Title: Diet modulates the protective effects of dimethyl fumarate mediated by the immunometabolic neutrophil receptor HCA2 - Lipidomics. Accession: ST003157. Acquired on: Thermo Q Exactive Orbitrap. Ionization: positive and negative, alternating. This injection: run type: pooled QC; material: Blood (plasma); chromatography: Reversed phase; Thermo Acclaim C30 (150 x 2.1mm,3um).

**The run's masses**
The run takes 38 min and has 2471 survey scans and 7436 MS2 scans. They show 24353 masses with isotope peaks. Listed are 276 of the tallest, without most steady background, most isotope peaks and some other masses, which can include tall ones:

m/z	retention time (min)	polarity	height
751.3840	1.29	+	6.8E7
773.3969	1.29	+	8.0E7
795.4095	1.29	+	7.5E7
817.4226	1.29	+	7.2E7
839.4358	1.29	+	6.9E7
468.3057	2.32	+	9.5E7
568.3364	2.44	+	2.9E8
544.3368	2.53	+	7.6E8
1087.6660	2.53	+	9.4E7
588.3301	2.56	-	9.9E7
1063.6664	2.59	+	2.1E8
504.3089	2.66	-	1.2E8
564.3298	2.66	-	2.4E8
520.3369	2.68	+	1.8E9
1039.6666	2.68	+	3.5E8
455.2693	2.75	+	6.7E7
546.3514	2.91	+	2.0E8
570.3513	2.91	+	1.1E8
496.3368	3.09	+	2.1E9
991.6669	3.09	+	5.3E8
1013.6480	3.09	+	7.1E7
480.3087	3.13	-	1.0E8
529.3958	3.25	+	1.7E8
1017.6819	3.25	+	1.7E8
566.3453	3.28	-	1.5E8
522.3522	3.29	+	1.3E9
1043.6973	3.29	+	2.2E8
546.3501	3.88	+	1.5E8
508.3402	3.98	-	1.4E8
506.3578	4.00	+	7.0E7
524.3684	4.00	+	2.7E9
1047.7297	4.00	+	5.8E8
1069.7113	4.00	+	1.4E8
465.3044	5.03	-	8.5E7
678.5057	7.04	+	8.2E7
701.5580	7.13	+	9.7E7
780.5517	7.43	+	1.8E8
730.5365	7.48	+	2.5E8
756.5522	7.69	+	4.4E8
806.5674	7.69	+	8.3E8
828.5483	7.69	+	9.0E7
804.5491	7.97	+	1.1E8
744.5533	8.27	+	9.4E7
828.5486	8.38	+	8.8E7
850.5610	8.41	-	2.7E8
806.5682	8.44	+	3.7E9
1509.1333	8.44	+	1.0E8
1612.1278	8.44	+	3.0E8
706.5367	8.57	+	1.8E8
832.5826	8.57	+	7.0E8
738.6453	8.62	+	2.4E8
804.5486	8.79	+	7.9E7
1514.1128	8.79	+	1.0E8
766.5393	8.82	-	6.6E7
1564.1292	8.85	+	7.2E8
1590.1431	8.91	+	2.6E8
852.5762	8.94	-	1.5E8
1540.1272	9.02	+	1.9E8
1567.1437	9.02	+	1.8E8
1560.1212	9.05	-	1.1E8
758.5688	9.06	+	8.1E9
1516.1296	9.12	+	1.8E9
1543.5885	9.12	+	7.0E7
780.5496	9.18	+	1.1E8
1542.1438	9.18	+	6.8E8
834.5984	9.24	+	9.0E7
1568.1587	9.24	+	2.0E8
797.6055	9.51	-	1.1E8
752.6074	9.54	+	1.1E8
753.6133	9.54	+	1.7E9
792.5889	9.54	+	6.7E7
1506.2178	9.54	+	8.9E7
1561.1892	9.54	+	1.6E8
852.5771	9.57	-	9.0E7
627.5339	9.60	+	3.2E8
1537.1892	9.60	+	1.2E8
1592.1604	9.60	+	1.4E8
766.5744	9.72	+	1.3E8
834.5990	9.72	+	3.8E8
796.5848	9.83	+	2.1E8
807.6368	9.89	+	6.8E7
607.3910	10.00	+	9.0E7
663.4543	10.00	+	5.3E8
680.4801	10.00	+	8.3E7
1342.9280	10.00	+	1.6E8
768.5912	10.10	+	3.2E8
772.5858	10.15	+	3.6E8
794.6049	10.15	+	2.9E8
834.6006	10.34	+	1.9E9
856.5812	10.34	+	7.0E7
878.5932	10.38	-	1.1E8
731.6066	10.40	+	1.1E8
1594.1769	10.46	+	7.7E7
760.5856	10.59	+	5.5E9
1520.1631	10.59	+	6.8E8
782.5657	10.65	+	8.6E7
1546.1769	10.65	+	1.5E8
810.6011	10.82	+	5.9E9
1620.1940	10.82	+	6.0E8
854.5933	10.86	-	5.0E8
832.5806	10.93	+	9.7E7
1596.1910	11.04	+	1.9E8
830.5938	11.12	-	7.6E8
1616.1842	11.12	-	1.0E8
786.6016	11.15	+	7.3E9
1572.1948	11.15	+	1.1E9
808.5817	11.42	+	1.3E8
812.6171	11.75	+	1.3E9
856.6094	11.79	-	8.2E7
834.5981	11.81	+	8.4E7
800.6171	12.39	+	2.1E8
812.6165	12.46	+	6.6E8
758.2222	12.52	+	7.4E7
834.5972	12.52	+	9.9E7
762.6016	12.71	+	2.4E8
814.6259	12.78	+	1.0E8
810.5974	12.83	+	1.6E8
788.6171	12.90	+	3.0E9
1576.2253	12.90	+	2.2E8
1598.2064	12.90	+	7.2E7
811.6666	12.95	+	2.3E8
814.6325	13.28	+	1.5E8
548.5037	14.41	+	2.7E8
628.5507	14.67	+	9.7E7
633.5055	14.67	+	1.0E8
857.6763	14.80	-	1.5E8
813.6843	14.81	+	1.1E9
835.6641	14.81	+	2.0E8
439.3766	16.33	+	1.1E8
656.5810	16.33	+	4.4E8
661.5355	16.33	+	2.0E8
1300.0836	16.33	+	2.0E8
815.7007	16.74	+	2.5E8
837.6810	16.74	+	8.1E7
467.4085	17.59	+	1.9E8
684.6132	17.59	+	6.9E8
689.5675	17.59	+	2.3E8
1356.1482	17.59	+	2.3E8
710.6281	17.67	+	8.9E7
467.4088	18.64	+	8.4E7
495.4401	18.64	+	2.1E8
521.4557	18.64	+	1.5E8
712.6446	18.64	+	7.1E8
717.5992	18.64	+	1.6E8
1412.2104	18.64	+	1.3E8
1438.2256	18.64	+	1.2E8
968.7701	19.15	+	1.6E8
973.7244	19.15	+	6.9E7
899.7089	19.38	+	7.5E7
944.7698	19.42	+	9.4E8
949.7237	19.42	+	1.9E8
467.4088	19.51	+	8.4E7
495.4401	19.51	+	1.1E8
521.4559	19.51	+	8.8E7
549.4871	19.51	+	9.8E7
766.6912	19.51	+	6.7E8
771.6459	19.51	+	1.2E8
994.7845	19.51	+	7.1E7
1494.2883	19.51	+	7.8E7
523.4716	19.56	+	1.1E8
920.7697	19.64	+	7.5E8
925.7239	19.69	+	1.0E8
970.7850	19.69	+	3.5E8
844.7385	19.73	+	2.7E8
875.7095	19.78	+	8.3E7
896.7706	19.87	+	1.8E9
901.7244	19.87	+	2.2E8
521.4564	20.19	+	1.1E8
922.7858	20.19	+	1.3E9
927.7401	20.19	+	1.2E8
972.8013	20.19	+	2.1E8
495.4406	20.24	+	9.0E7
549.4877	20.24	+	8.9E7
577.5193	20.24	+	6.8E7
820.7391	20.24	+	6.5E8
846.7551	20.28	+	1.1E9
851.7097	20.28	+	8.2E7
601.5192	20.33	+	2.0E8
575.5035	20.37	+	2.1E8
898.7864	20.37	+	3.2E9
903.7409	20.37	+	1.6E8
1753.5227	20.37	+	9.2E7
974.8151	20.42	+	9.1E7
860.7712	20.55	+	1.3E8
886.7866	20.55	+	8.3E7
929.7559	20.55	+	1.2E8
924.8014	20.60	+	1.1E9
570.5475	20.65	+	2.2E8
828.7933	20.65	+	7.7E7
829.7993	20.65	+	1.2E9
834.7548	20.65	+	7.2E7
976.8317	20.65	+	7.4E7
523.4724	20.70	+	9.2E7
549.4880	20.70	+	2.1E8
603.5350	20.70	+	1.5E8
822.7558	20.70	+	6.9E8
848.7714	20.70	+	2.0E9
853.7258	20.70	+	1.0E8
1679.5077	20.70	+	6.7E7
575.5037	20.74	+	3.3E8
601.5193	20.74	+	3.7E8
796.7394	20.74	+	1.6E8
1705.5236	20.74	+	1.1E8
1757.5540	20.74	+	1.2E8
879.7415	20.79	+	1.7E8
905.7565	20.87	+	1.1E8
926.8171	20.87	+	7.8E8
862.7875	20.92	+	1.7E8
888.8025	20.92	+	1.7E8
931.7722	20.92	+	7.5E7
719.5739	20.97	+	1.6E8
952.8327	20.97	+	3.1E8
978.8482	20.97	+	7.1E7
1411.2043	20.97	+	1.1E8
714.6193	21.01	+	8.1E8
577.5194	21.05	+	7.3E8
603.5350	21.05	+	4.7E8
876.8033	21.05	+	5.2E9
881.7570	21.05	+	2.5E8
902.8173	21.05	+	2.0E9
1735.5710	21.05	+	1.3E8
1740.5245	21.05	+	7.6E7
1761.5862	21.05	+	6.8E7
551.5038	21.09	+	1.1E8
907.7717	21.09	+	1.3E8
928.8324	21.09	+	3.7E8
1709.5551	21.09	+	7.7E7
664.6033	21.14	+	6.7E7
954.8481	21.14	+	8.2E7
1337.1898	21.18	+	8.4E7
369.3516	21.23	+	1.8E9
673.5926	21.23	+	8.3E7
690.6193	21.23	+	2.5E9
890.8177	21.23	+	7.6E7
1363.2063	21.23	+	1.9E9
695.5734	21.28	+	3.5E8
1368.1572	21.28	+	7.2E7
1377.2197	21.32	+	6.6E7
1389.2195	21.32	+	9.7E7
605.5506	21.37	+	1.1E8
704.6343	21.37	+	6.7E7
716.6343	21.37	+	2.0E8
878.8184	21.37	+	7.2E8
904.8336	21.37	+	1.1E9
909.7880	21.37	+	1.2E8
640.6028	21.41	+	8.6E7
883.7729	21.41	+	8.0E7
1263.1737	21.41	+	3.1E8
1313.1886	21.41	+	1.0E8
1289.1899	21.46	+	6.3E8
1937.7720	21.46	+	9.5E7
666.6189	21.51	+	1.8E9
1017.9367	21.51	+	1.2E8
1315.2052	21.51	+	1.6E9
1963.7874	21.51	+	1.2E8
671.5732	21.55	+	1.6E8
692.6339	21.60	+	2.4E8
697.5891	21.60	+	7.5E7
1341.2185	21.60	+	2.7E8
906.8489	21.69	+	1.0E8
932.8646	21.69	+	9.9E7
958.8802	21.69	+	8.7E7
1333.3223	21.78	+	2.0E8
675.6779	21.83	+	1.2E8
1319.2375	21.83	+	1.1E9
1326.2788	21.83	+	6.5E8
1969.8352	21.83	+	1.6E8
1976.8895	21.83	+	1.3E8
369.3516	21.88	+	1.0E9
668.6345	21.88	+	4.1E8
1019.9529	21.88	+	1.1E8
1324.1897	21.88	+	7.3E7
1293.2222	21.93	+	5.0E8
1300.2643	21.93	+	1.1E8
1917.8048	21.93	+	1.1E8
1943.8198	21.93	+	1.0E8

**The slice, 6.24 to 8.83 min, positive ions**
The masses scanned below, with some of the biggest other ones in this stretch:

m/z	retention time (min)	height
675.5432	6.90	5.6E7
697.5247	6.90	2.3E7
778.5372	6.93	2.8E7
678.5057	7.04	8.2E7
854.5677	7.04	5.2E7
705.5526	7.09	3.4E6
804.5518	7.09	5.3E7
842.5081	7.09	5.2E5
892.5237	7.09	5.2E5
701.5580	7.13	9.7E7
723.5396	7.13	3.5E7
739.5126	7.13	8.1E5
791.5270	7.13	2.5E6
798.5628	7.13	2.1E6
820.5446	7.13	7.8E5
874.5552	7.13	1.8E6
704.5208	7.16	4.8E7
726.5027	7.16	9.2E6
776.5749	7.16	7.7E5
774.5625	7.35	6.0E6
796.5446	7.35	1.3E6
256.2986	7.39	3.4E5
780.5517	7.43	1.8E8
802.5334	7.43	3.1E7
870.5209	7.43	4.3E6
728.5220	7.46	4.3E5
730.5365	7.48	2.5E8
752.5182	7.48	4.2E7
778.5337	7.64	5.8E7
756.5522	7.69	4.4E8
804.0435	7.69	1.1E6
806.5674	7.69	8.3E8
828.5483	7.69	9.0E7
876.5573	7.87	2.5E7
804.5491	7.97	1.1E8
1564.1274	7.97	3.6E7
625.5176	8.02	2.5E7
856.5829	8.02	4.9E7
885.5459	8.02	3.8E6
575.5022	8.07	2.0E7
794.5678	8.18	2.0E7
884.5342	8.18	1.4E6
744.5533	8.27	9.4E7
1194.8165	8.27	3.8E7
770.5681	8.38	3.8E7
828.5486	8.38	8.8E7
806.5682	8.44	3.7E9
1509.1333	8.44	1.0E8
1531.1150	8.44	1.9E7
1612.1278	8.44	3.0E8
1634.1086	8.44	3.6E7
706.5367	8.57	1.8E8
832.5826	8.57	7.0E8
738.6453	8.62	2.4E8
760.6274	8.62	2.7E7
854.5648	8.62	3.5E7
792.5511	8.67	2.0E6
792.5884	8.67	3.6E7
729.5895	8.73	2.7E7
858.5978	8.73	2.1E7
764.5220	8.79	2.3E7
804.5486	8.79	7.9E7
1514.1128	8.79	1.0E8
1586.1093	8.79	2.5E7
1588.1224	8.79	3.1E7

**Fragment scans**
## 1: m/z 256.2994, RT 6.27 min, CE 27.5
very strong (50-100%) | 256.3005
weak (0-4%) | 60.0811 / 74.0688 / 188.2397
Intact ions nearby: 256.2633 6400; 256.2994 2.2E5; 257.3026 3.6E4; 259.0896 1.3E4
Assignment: Ion formula C17H38N+; adduct and structure open. (p = 1.00).
Peak formulas, by exact mass: 60.0811: C3H10N+ (C14H28 lost); 256.3005: C17H38N+ (precursor)

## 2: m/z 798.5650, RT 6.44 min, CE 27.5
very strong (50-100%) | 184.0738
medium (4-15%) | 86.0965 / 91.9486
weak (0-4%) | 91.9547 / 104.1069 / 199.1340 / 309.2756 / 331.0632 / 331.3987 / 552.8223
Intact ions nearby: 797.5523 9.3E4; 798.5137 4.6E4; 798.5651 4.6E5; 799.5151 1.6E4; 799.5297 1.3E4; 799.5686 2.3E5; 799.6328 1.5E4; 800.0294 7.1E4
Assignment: [M+H]+ of PC 36:4;O, C44H80NO9P. (p = 0.95).
Peak formulas, by exact mass: 86.0965: C5H12N+; 184.0738: C5H15NO4P+

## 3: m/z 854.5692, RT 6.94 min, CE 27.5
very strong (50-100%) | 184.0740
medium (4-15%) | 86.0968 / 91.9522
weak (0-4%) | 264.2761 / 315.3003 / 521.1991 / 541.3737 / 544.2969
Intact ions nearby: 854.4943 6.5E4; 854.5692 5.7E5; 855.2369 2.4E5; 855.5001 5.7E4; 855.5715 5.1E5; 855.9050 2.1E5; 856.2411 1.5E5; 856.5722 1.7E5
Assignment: Lipid: PC 42:10 (C50H80NO8P, [M+H]+).
Peak formulas, by exact mass: 86.0968: C5H12N+; 184.0740: C5H15NO4P+

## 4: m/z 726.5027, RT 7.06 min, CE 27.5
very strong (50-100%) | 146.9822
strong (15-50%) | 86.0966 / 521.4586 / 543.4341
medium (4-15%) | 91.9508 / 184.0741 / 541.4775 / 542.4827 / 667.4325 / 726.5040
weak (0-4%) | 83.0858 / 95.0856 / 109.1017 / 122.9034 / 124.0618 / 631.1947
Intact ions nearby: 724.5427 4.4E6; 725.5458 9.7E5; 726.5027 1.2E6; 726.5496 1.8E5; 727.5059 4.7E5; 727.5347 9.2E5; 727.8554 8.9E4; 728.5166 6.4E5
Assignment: Likely formula C38H74NO8P ([M+Na]+, ion C38H74NNaO8P+). (p = 0.84).
Peak formulas, by exact mass: 86.0966: C5H12N+; 146.9822: C2H5NaO4P+; 667.4325: C35H65NaO8P+ (C3H9N lost); 726.5040: C38H74NNaO8P+ (precursor)

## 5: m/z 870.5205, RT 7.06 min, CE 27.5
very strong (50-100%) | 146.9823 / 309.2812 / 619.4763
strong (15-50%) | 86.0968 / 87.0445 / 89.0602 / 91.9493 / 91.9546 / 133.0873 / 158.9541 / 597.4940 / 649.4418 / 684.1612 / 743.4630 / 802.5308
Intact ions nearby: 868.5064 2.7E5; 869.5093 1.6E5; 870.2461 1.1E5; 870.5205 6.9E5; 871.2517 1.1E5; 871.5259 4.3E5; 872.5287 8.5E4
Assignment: Fragments with one fitting formula: 133.0873 C6H13O3+, 89.0602 C4H9O2+, 87.0445 C4H7O2+, 86.0968 C5H12N+. Often a marker: 133.0873 (polyethylene glycol unit), 89.0602 (polyethylene glycol unit), 86.0968 (leucine or isoleucine immonium); isomers are possible. No formula scored well. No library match.

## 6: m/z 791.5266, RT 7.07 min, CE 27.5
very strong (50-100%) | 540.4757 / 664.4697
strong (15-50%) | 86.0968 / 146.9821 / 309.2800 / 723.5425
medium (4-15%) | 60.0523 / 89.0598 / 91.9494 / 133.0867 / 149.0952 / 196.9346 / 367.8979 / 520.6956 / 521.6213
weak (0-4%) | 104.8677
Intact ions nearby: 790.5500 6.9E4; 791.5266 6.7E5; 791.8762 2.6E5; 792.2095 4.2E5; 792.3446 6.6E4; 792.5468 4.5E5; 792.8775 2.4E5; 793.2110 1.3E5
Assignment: Fragments with one fitting formula: 133.0867 C6H13O3+, 89.0598 C4H9O2+, 86.0968 C5H12N+. Often a marker: 86.0968 (leucine or isoleucine immonium); isomers are possible. No formula scored well. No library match.

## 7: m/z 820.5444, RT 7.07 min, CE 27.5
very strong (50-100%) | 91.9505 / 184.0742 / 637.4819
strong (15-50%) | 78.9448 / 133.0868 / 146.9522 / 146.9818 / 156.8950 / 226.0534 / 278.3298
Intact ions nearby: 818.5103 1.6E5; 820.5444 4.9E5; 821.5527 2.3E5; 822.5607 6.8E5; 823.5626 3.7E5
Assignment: This mass peaks at the same time as that of scan 2, and together they fit one molecule, C44H80NO9P, as [M+H]+ there and [M+Na]+ here. That would make the ion C44H80NNaO9P+.
Peak formulas, by exact mass: 146.9818: C2H5NaO4P+

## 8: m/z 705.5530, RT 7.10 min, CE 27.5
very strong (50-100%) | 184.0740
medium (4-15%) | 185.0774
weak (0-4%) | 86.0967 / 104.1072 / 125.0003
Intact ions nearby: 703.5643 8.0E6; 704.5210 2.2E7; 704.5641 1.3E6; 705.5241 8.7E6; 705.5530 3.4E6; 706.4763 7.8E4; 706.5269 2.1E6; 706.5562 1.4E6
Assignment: Likely formula C38H77N2O7P ([M+H]+, ion C38H78N2O7P+). (p = 0.74) The spectrum may be mixed.
Peak formulas, by exact mass: 184.0740: C5H15NO4P+

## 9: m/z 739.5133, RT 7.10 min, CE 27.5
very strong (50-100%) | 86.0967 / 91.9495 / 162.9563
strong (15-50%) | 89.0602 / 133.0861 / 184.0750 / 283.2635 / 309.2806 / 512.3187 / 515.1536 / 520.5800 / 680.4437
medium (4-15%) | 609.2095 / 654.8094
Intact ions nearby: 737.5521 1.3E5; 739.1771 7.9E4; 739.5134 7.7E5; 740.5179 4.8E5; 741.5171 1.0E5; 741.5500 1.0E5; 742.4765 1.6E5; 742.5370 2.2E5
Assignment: Probably SM 34:2;O2, C39H77N2O6P, as [M+K]+. Another ion of the same compound would help confirm this. (p = 0.83).
Peak formulas, by exact mass: 86.0967: C5H12N+; 162.9563: C2H5KO4P+; 283.2635: C18H35O2+; 309.2806: C20H37O2+; 520.5800: C36H74N+; 680.4437: C36H68KNO6P+ (C3H9N lost)

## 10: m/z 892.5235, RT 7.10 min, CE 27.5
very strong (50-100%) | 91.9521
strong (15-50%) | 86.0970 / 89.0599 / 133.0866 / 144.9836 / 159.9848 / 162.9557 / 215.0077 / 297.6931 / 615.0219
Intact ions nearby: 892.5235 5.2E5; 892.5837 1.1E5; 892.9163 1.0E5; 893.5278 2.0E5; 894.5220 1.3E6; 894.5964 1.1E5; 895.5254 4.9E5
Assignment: Appears at about the same time as scan 3, and the two masses fit one molecule, C50H80NO8P, as [M+H]+ there and [M+K]+ here. That would make the ion C50H80KNO8P+.

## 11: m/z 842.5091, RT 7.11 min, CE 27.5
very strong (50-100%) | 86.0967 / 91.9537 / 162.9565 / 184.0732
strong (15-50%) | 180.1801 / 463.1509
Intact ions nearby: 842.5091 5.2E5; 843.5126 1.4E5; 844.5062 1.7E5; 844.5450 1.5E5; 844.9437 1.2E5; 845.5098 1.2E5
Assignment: Probably PC 38:7, C46H78NO8P, as [M+K]+. Another ion of the same compound would help confirm this. (p = 0.75).
Peak formulas, by exact mass: 86.0967: C5H12N+; 162.9565: C2H5KO4P+

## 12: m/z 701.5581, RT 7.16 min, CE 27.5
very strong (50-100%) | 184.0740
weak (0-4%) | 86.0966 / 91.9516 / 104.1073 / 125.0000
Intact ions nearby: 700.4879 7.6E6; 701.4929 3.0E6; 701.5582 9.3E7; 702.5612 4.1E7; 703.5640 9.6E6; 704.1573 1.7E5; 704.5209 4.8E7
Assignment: Comes out with scan 9, and the two masses fit one molecule, C39H77N2O6P, as [M+K]+ there and [M+H]+ here. Fragments are those of a sphingomyelin. Mass fits SM 34:2;O2, C39H77N2O6P, as [M+H]+.
Peak formulas, by exact mass: 184.0740: C5H15NO4P+

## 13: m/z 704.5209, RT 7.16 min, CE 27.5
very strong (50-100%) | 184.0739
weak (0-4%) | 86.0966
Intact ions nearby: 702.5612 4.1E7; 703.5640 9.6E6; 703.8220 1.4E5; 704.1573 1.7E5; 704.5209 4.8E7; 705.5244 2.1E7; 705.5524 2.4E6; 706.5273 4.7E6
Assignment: Appears at about the same time as scan 4, and together they fit one molecule, C38H74NO8P, as [M+Na]+ there and [M+H]+ here. So this ion is probably C38H75NO8P+.
Peak formulas, by exact mass: 184.0739: C5H15NO4P+

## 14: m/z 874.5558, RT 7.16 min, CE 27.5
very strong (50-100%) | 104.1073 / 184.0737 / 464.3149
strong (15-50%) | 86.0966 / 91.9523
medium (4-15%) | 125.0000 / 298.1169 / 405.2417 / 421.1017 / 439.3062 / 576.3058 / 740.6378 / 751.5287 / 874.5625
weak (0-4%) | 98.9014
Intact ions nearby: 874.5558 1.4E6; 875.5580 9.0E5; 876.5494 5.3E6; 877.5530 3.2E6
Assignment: Fragments with one fitting formula: 104.1073 C5H14NO+, 86.0966 C5H12N+. Often a marker: 104.1073 (choline); isomers are possible. No formula scored well. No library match.

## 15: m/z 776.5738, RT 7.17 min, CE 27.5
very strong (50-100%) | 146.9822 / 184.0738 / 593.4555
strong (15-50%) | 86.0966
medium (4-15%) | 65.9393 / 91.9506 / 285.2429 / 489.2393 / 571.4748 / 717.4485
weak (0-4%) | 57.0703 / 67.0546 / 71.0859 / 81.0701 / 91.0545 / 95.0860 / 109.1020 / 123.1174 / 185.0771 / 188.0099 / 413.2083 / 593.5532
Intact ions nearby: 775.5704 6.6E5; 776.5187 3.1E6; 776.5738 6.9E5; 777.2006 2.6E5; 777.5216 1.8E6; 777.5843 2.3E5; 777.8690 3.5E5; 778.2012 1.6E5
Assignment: Tentatively the lipid PC 34:1;O (C42H82NO9P, [M+H]+). A better scan would help confirm this. (p = 0.57) The spectrum may be mixed.
Peak formulas, by exact mass: 86.0966: C5H12N+; 184.0738: C5H15NO4P+; 285.2429: C17H33O3+; 593.4555: C32H66O7P+ (C10H17NO2 lost)

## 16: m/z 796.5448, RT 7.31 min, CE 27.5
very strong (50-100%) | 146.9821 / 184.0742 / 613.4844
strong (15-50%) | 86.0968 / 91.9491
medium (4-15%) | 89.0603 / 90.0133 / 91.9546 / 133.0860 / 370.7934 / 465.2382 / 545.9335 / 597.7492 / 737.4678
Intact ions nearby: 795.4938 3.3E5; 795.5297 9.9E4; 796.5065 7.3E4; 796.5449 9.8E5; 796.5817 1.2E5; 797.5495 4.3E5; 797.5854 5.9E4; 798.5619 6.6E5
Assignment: Ion formula C42H80NNaO9P+; adduct and structure open. (p = 0.91). Class: Glycerophospholipids. Another ion of the same compound would help confirm this.
Peak formulas, by exact mass: 86.0968: C5H12N+; 146.9821: C2H5NaO4P+; 465.2382: C23H39NaO6P+

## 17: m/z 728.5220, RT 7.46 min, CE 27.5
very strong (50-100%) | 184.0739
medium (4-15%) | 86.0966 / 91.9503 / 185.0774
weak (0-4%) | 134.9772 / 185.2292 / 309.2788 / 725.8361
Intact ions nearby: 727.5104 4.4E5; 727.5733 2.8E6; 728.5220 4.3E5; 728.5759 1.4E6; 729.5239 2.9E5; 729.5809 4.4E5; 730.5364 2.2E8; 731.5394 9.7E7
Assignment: Likely formula C40H74NO8P ([M+H]+, ion C40H75NO8P+). (p = 0.96).
Peak formulas, by exact mass: 86.0966: C5H12N+; 184.0739: C5H15NO4P+

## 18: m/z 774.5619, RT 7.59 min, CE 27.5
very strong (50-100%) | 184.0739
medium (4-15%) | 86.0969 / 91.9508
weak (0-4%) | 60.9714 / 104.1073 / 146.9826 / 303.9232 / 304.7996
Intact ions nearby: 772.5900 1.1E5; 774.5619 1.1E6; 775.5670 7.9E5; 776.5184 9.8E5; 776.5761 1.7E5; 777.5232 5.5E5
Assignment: Ion formula C42H81NO9P+; adduct and structure open. (p = 0.95).
Peak formulas, by exact mass: 86.0969: C5H12N+; 184.0739: C5H15NO4P+

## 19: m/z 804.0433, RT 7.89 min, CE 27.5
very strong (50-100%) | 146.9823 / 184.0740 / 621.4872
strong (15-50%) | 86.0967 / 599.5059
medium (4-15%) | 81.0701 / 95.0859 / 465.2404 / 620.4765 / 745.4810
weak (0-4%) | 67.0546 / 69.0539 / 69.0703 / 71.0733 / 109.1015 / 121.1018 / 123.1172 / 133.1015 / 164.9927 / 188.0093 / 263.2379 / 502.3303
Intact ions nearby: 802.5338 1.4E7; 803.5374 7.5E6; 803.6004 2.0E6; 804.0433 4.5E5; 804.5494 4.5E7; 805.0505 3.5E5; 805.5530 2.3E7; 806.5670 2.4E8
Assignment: Fragments with one fitting formula: 86.0967 C5H12N+, 81.0701 C6H9+. No formula scored well. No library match. The spectrum may be mixed.

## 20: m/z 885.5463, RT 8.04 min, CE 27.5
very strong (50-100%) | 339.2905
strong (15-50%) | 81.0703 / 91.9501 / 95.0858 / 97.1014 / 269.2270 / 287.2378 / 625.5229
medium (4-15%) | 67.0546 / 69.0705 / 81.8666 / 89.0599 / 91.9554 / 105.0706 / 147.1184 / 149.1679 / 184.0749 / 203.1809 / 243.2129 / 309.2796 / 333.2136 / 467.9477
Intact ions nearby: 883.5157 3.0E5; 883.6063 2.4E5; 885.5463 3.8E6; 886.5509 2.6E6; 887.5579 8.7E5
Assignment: Likely formula C47H81O13P ([M+H]+, ion C47H82O13P+). (p = 1.00).
Peak formulas, by exact mass: 67.0546: C5H7+; 69.0705: C5H9+; 81.0703: C6H9+; 95.0858: C7H11+; 97.1014: C7H13+; 105.0706: C8H9+; 147.1184: C11H15+; 203.1809: C15H23+; 243.2129: C18H27+; 269.2270: C20H29+; 287.2378: C20H31O+; 309.2796: C20H37O2+; 339.2905: C21H39O3+

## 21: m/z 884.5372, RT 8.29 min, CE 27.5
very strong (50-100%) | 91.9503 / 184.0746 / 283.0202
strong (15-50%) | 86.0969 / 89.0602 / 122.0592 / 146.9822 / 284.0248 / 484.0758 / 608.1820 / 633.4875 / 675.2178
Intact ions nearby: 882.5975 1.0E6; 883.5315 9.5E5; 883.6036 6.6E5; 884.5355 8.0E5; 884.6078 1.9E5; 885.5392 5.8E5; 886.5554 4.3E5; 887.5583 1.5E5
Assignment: Fragments with one fitting formula: 89.0602 C4H9O2+, 86.0969 C5H12N+. Often a marker: 89.0602 (polyethylene glycol unit); isomers are possible. No formula scored well. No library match.

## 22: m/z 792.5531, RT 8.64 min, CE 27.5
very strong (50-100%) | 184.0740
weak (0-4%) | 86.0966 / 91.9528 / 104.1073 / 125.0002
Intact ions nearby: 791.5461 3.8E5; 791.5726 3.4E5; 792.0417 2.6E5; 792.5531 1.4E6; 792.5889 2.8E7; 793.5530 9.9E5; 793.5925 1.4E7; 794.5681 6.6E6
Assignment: Ion formula C43H80NNaO8P+; adduct and structure open. Another ion of the same compound would help confirm this. (p = 0.96)

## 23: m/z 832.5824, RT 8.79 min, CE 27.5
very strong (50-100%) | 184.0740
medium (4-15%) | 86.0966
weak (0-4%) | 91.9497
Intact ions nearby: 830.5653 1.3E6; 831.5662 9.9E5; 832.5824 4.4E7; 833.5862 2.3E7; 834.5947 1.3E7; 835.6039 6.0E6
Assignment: Ion formula C48H83NO8P+; adduct and structure open. (p = 0.90).
Peak formulas, by exact mass: 86.0966: C5H12N+; 184.0740: C5H15NO4P+

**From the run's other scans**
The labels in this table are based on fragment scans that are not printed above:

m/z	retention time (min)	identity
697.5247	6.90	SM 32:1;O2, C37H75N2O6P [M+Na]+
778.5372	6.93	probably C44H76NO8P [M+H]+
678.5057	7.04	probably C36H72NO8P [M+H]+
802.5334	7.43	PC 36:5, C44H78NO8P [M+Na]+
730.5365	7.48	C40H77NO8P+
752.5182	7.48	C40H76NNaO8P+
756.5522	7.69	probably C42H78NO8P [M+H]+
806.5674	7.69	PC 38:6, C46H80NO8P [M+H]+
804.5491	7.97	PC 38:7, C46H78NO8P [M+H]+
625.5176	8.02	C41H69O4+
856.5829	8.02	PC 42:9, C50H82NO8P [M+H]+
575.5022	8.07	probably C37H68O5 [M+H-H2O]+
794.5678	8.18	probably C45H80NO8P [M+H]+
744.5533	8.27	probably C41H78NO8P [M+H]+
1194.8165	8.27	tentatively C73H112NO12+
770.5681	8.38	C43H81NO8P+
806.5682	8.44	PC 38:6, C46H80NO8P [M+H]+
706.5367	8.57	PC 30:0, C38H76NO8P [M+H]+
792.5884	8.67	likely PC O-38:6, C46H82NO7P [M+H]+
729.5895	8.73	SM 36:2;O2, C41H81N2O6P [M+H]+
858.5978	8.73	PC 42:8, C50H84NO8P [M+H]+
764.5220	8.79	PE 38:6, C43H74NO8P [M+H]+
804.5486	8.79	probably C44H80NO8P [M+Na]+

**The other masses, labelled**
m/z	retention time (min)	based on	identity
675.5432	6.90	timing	probably [M+H]+ of the molecule that gives 697.5247 (SM 32:1;O2)
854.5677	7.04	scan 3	PC 42:10, C50H80NO8P [M+H]+
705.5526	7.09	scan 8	probably C38H77N2O7P [M+H]+ (the spectrum may be mixed)
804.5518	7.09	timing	probably [M+H]+ of the molecule that gives 842.5081 (likely PC 38:7)
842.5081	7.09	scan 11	likely PC 38:7, C46H78NO8P [M+K]+
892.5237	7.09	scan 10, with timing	probably [M+K]+ of the molecule that gives 854.5677 (PC 42:10)
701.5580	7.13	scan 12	SM 34:2;O2, C39H77N2O6P [M+H]+
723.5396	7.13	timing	probably [M+Na]+ of the molecule that gives 701.5580 (SM 34:2;O2)
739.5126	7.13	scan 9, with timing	probably [M+K]+ of the molecule that gives 701.5580 (SM 34:2;O2)
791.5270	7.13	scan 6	unknown
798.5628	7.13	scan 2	PC 36:4;O, C44H80NO9P [M+H]+
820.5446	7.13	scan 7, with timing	probably [M+Na]+ of the molecule that gives 798.5628 (PC 36:4;O)
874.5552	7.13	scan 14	unknown
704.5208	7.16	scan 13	probably C38H74NO8P [M+H]+
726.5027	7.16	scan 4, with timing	probably [M+Na]+ of the molecule that gives 704.5208 (C38H74NO8P)
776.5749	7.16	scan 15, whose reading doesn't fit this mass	unknown
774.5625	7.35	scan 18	C42H81NO9P+
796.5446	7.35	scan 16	probably C42H80NNaO9P+
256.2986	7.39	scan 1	C17H38N+
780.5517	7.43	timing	probably [M+H]+ of the molecule that gives 802.5334 (PC 36:5)
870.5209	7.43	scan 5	unknown
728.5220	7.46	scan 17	probably C40H74NO8P [M+H]+
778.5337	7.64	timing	probably [M+Na]+ of the molecule that gives 756.5522 (C42H78NO8P)
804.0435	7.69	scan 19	unknown
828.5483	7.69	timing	probably [M+Na]+ of the molecule that gives 806.5674 (PC 38:6)
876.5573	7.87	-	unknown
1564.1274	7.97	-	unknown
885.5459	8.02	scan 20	probably C47H81O13P [M+H]+
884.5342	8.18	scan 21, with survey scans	probably an isotope peak of 883.5309
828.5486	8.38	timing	probably [M+Na]+ of the molecule that gives 806.5682 (PC 38:6)
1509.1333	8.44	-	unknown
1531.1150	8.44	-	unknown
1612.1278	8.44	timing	probably [2M+H]+ of the molecule that gives 806.5682 (PC 38:6)
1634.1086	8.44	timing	probably [2M+Na]+ of the molecule that gives 806.5682 (PC 38:6)
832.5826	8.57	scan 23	C48H83NO8P+
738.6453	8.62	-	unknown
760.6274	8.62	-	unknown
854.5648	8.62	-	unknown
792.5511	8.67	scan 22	probably C43H80NNaO8P+
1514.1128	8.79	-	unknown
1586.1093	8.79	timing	probably [2M+Na]+ of the molecule that gives 804.5486 (C44H80NO8P)
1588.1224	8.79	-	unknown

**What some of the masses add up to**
- At 6.90 min, 2 masses probably come from one molecule, SM 32:1;O2 (C37H75N2O6P): 697.5247 [M+Na]+ and 675.5432 [M+H]+.
- At 7.04 min, 2 masses probably come from one molecule, PC 42:10 (C50H80NO8P): 854.5677 [M+H]+ and 892.5237 [M+K]+.
- At 7.09 min, 2 masses probably come from one molecule, likely PC 38:7 (C46H78NO8P): 842.5081 [M+K]+ and 804.5518 [M+H]+.
- At 7.13 min, 3 masses probably come from one molecule, SM 34:2;O2 (C39H77N2O6P): 701.5580 [M+H]+, 723.5396 [M+Na]+ and 739.5126 [M+K]+.
- At 7.13 min, 2 masses probably come from one molecule, PC 36:4;O (C44H80NO9P): 798.5628 [M+H]+ and 820.5446 [M+Na]+.
- At 7.16 min, 2 masses probably come from one molecule, C38H74NO8P: 704.5208 [M+H]+ and 726.5027 [M+Na]+.
- At 7.43 min, 2 masses probably come from one molecule, PC 36:5 (C44H78NO8P): 802.5334 [M+Na]+ and 780.5517 [M+H]+.
- At 7.69 min, 2 masses probably come from one molecule, PC 38:6 (C46H80NO8P): 806.5674 [M+H]+ and 828.5483 [M+Na]+.
- At 7.69 min, 2 masses probably come from one molecule, C42H78NO8P: 756.5522 [M+H]+ and 778.5337 [M+Na]+.
- At 8.44 min, 4 masses probably come from one molecule, PC 38:6 (C46H80NO8P): 806.5682 [M+H]+, 828.5486 [M+Na]+, 1612.1278 [2M+H]+ and 1634.1086 [2M+Na]+.
- At 8.79 min, 2 masses probably come from one molecule, C44H80NO8P: 804.5486 [M+Na]+ and 1586.1093 [2M+Na]+.